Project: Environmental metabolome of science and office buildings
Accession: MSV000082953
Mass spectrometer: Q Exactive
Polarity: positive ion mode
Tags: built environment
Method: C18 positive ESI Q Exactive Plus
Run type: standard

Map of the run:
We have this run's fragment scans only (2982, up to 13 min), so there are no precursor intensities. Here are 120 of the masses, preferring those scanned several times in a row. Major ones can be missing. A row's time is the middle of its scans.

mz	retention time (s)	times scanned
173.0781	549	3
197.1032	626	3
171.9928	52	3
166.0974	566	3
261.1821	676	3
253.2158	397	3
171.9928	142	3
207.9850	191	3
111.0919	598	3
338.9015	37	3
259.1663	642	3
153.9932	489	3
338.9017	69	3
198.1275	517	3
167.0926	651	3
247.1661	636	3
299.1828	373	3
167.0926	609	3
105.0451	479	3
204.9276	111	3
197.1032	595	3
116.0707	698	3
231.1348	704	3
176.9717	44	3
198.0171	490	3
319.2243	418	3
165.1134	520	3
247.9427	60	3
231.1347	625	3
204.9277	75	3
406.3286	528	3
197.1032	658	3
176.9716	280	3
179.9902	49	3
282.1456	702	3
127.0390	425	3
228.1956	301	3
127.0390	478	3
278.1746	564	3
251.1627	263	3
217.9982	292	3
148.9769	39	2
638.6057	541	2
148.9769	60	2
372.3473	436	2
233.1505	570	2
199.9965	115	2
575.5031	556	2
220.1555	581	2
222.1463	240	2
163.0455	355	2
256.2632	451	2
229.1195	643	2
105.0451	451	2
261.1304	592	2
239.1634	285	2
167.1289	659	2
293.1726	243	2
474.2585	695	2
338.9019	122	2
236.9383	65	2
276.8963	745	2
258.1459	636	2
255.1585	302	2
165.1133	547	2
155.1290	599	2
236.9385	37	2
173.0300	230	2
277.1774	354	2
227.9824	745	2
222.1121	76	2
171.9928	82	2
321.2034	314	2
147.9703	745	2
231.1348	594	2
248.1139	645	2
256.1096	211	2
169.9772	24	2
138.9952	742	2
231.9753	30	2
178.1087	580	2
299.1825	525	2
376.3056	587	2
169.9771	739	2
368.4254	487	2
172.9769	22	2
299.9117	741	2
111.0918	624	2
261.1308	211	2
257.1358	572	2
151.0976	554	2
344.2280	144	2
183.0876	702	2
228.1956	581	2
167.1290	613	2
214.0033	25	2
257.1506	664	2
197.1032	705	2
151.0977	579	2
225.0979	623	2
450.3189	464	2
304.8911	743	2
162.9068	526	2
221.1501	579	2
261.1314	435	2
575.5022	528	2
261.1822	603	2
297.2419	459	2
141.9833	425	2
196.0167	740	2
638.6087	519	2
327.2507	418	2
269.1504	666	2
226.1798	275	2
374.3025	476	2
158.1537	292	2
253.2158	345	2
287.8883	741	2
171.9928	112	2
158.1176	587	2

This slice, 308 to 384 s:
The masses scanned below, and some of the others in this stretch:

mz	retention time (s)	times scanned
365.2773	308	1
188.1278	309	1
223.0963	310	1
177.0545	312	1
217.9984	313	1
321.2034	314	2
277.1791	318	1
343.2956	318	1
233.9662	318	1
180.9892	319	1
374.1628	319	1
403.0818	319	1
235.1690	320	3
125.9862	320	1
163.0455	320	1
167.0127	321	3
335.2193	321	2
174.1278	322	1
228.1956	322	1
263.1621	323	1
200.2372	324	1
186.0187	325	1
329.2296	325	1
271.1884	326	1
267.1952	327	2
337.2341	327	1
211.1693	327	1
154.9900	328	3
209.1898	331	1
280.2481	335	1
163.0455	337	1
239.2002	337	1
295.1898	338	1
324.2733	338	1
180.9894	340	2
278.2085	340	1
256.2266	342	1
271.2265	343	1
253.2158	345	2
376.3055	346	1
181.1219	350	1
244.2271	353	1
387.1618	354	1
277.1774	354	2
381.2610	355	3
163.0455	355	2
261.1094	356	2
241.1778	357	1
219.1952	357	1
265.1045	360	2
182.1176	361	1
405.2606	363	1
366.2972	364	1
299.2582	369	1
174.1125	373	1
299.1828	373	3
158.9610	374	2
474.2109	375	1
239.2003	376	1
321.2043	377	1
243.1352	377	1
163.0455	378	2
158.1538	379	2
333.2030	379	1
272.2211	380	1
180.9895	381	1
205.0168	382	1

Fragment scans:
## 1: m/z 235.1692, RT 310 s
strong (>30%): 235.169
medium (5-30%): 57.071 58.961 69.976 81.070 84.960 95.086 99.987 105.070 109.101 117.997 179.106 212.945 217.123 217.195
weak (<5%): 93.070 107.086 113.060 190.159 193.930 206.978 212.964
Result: Ion C15H23O2+, likely [M+H]+ of C15H22O2; structure open.

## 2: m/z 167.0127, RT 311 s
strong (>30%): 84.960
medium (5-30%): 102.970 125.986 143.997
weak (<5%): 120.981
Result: Likely inorganic or metal-containing ion.

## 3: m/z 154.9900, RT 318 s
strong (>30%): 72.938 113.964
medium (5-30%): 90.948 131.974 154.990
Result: Likely inorganic or metal-containing ion.

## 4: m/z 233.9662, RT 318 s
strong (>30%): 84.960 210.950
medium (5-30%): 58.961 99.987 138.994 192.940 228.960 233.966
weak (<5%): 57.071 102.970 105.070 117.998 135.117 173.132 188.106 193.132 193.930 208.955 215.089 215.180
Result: Likely inorganic or metal-containing ion.

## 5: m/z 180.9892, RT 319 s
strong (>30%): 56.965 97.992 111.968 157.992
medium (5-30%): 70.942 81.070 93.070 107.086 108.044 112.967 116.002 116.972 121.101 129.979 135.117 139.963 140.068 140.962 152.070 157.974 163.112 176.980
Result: Reads as calcium adduct ion (CaC3H6N2O3Na+).

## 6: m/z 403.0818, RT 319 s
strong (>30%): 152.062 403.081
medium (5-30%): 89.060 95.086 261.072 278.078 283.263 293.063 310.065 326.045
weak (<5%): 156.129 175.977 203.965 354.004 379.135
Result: Small ions: 95.086 C7H11+, 89.060 C4H9O2+. Possible markers: 89.060 (polyethylene glycol unit).

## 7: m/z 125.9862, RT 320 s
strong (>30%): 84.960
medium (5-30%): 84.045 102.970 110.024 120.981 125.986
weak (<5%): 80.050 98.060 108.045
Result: Reads as calcium adduct ion (CaC3H4NO2+).

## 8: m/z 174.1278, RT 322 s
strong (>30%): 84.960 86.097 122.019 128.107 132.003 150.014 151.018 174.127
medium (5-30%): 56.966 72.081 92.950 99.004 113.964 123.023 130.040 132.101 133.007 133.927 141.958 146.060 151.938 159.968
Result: Ion formula probably C12H16N+. This scan alone may not settle the call. Some main peaks are unassigned, so the spectrum may be mixed.

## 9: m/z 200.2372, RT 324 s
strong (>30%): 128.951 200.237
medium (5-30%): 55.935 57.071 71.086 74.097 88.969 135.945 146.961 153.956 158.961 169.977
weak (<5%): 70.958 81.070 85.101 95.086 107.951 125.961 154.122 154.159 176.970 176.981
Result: Ion formula probably C13H30N+. This scan alone may not settle the call. Some main peaks are unassigned, so the spectrum may be mixed.

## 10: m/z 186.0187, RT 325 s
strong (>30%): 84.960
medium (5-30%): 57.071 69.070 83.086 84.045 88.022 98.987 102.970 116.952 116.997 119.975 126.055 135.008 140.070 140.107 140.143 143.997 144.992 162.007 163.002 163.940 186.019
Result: Reads as calcium adduct ion (CaC4H8N3O3+).

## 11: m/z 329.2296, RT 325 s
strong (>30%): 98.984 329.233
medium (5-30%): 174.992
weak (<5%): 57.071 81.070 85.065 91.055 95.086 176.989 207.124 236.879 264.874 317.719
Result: Formula candidates: C16H34NaO5+, score 0.15.

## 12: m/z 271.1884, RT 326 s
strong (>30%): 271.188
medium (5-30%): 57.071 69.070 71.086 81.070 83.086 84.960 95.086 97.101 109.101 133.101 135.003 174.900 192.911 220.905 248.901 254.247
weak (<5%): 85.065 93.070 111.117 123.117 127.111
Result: Small ions: 71.086 C5H11+, 69.070 C5H9+, 57.071 C4H9+.

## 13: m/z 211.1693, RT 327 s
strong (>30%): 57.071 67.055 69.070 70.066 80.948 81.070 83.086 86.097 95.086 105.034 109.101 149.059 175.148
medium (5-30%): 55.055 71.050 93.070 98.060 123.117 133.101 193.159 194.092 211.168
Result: Precursor loses H2O to 193.159, 2 H2O to 175.148. Small ions: 123.117 C9H15+, 109.101 C8H13+, 95.086 C7H11+, 93.070 C7H9+, 83.086 C6H11+, 81.070 C6H9+, 71.050 C4H7O+, 69.070 C5H9+, 67.055 C5H7+, 57.071 C4H9+, 55.055 C4H7+.

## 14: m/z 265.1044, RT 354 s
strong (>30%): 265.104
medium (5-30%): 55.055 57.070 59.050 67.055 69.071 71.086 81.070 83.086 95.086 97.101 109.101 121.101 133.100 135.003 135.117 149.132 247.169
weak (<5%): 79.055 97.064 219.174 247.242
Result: Small ions: 135.117 C10H15+, 121.101 C9H13+, 109.101 C8H13+, 97.101 C7H13+, 95.086 C7H11+, 83.086 C6H11+, 81.070 C6H9+, 79.055 C6H7+, 71.086 C5H11+, 69.071 C5H9+, 67.055 C5H7+, 59.050 C3H7O+, 57.070 C4H9+, 55.055 C4H7+.

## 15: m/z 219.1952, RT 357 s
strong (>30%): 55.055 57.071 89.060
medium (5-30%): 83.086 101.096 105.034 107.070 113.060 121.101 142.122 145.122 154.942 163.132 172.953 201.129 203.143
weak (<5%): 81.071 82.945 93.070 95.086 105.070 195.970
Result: Tentatively 1-[2-(2-butoxyethoxy)ethoxy]butane, CCCCOCCOCCOCCCC (C12H26O3, [M+H]+). Likely class: Organooxygen compounds.
Structure candidates for C12H26O3 [M+H]+, most likely first: 1-[2-(2-butoxyethoxy)ethoxy]butane, CCCCOCCOCCOCCCC (0.67); none of these (0.33)
Annotated peaks: 55.055: C4H7+; 57.071: C4H9+ loss of C8H18O3; 81.071: C6H9+; 83.086: C6H11+; 101.096: C6H13O+ loss of C6H14O2; 107.070: C4H11O3+ loss of C8H16; 121.101: C9H13+; 145.122: C8H17O2+ loss of C4H10O; 163.132: C8H19O3+ loss of C4H8

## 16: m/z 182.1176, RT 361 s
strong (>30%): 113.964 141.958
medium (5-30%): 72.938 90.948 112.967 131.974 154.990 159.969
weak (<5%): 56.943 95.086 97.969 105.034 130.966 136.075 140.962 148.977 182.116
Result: Ion formula probably C10H16NO2+. The call may need more than this one scan. Some main peaks are unassigned, so the spectrum may be mixed.

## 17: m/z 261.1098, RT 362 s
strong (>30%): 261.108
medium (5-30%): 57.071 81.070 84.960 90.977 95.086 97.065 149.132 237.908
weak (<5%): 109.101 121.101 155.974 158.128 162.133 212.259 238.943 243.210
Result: Ion formula probably C13H18NaO4+. This ion alone may not settle the call.

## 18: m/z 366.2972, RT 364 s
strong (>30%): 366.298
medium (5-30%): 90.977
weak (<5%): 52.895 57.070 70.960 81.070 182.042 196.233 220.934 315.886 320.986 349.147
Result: Ion formula C20H41NNaO3+; adduct and structure open. This ion alone may not settle the call.

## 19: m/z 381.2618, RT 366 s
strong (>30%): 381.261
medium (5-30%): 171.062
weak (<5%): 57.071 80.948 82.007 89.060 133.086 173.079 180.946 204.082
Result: Ion formula probably C20H38NaO5+.
Annotated peaks: 57.071: C4H9+; 171.062: C6H12NaO4+; 173.079: C6H14NaO4+; 381.261: C20H38NaO5+ precursor

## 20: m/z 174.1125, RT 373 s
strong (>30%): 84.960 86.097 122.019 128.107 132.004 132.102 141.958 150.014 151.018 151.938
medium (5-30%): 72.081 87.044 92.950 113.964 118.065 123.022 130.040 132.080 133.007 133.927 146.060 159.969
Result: Ion C8H16NO3+, likely [M+H]+ of C8H15NO3; structure open.

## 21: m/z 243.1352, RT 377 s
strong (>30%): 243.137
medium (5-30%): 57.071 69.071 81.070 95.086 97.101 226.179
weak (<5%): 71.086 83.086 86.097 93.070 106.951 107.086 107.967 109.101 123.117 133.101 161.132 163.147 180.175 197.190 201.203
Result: Ion C14H20NaO2+, likely [M+Na]+ of C14H20O2; structure open. This ion alone may not settle the call.
Annotated peaks: 57.071: C4H9+ loss of C10H11NaO2; 69.071: C5H9+ loss of C9H11NaO2; 71.086: C5H11+ loss of C9H9NaO2; 81.070: C6H9+ loss of C8H11NaO2; 83.086: C6H11+ loss of C8H9NaO2; 93.070: C7H9+ loss of C7H11NaO2; 95.086: C7H11+ loss of C7H9NaO2; 97.101: C7H13+ loss of C7H7NaO2; 107.086: C8H11+ loss of C6H9NaO2; 109.101: C8H13+ loss of C6H7NaO2; 123.117: C9H15+ loss of C5H5NaO2; 133.101: C10H13+ loss of C4H7NaO2; 161.132: C12H17+ loss of C2H3NaO2; 243.137: C14H20NaO2+ precursor

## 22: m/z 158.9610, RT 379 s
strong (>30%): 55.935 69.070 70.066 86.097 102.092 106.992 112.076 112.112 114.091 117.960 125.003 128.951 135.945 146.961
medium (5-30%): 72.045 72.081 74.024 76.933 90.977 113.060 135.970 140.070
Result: Precursor loses CH2O to 128.951.

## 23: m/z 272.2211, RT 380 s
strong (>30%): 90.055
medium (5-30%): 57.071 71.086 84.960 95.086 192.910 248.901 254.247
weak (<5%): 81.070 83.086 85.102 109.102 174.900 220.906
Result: Likely 2-(dodecanoylamino)propanoic acid, CCCCCCCCCCCC(=O)NC(C)C(=O)O or a close isomer (C15H29NO3, [M+H]+). Likely class: Carboxylic acids and derivatives.
Structure candidates for C15H29NO3 [M+H]+, most likely first: 2-(dodecanoylamino)propanoic acid, CCCCCCCCCCCC(=O)NC(C)C(=O)O (0.39); N-Dodecanoyl-N-methylglycine, CCCCCCCCCCCC(=O)N(C)CC(=O)O (0.17); none of these (0.44)
Annotated peaks: 57.071: C4H9+; 71.086: C5H11+; 85.102: C6H13+ loss of C9H17NO3; 90.055: C3H8NO2+ loss of C12H22O; 95.086: C7H11+ loss of C8H19NO3

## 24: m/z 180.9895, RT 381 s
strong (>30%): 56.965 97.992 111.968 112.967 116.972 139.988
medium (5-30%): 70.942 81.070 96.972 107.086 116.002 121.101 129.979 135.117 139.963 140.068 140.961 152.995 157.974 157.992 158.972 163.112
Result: Reads as calcium adduct ion (CaC3H6N2O3Na+).

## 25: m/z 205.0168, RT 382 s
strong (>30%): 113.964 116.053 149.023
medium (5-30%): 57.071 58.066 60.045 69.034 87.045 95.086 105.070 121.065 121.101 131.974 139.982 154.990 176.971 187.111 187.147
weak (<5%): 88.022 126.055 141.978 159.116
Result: Small ions: 87.045 C4H7O2+, 69.034 C4H5O+.

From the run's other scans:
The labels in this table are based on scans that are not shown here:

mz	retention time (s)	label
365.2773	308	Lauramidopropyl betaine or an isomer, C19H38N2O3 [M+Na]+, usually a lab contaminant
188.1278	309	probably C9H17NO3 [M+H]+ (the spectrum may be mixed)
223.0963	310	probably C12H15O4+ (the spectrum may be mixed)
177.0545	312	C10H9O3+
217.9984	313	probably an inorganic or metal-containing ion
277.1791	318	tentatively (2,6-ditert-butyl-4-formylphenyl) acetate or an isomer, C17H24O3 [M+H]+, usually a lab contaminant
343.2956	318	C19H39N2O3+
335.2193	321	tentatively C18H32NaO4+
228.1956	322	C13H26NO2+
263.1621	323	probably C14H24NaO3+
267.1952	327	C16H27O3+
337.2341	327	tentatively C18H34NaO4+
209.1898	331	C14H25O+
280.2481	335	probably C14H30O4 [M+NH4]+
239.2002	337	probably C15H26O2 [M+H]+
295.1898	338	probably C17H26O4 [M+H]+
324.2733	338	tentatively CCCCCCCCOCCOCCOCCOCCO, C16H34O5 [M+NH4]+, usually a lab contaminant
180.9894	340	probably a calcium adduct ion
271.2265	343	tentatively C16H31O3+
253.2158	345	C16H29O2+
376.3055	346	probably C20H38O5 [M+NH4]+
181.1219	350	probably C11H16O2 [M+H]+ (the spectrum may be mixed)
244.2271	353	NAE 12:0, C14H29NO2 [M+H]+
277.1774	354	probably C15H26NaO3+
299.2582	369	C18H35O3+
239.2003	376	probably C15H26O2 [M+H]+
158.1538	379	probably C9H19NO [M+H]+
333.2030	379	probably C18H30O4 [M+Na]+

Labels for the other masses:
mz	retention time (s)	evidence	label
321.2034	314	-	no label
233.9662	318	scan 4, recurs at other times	probably an inorganic or metal-containing ion (perhaps background, or a peak's tail)
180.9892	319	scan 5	probably a calcium adduct ion
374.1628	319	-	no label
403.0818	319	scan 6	no label
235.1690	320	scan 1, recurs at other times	probably C15H22O2 [M+H]+ (perhaps background, or a peak's tail)
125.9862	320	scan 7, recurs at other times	probably a calcium adduct ion (perhaps background, or a peak's tail)
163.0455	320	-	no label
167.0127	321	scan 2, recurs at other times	probably an inorganic or metal-containing ion (perhaps background, or a peak's tail)
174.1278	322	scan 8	tentatively C12H16N+ (the spectrum may be mixed)
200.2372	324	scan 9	tentatively C13H30N+ (the spectrum may be mixed)
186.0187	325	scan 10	probably a calcium adduct ion
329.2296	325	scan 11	no label
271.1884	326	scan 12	no label
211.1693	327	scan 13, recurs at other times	no label (perhaps background, or a peak's tail)
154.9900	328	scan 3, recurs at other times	probably an inorganic or metal-containing ion (perhaps background, or a peak's tail)
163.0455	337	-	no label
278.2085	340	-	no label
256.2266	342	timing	probably [M+NH4]+ of the molecule that gives 239.2002 (C15H26O2)
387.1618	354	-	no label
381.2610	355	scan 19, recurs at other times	tentatively C20H38NaO5+ (perhaps background, or a peak's tail)
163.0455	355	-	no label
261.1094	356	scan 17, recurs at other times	tentatively C13H18NaO4+ (perhaps background, or a peak's tail)
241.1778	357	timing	probably [M+Na]+ of the molecule that gives 219.1952 (tentatively 1-[2-(2-butoxyethoxy)ethoxy]butane), usually a lab contaminant
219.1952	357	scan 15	tentatively 1-[2-(2-butoxyethoxy)ethoxy]butane, C12H26O3 [M+H]+, usually a lab contaminant
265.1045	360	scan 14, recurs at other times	no label (perhaps background, or a peak's tail)
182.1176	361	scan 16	tentatively C10H16NO2+ (the spectrum may be mixed)
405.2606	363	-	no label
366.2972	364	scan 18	probably C20H41NNaO3+
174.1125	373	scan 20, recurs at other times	probably C8H15NO3 [M+H]+ (perhaps background, or a peak's tail)
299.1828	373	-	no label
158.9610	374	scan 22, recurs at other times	no label (perhaps background, or a peak's tail)
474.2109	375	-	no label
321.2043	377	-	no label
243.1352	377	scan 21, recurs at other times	probably C14H20O2 [M+Na]+ (perhaps background, or a peak's tail)
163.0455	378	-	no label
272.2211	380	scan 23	likely 2-(dodecanoylamino)propanoic acid or an isomer, C15H29NO3 [M+H]+
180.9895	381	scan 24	probably a calcium adduct ion
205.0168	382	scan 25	no label

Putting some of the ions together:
- At 337 s, 2 masses probably come from one molecule, C15H26O2: 239.2002 [M+H]+ and 256.2266 [M+NH4]+.
- At 357 s, 2 masses probably come from one molecule, tentatively 1-[2-(2-butoxyethoxy)ethoxy]butane (C12H26O3), usually a lab contaminant: 219.1952 [M+H]+ and 241.1778 [M+Na]+.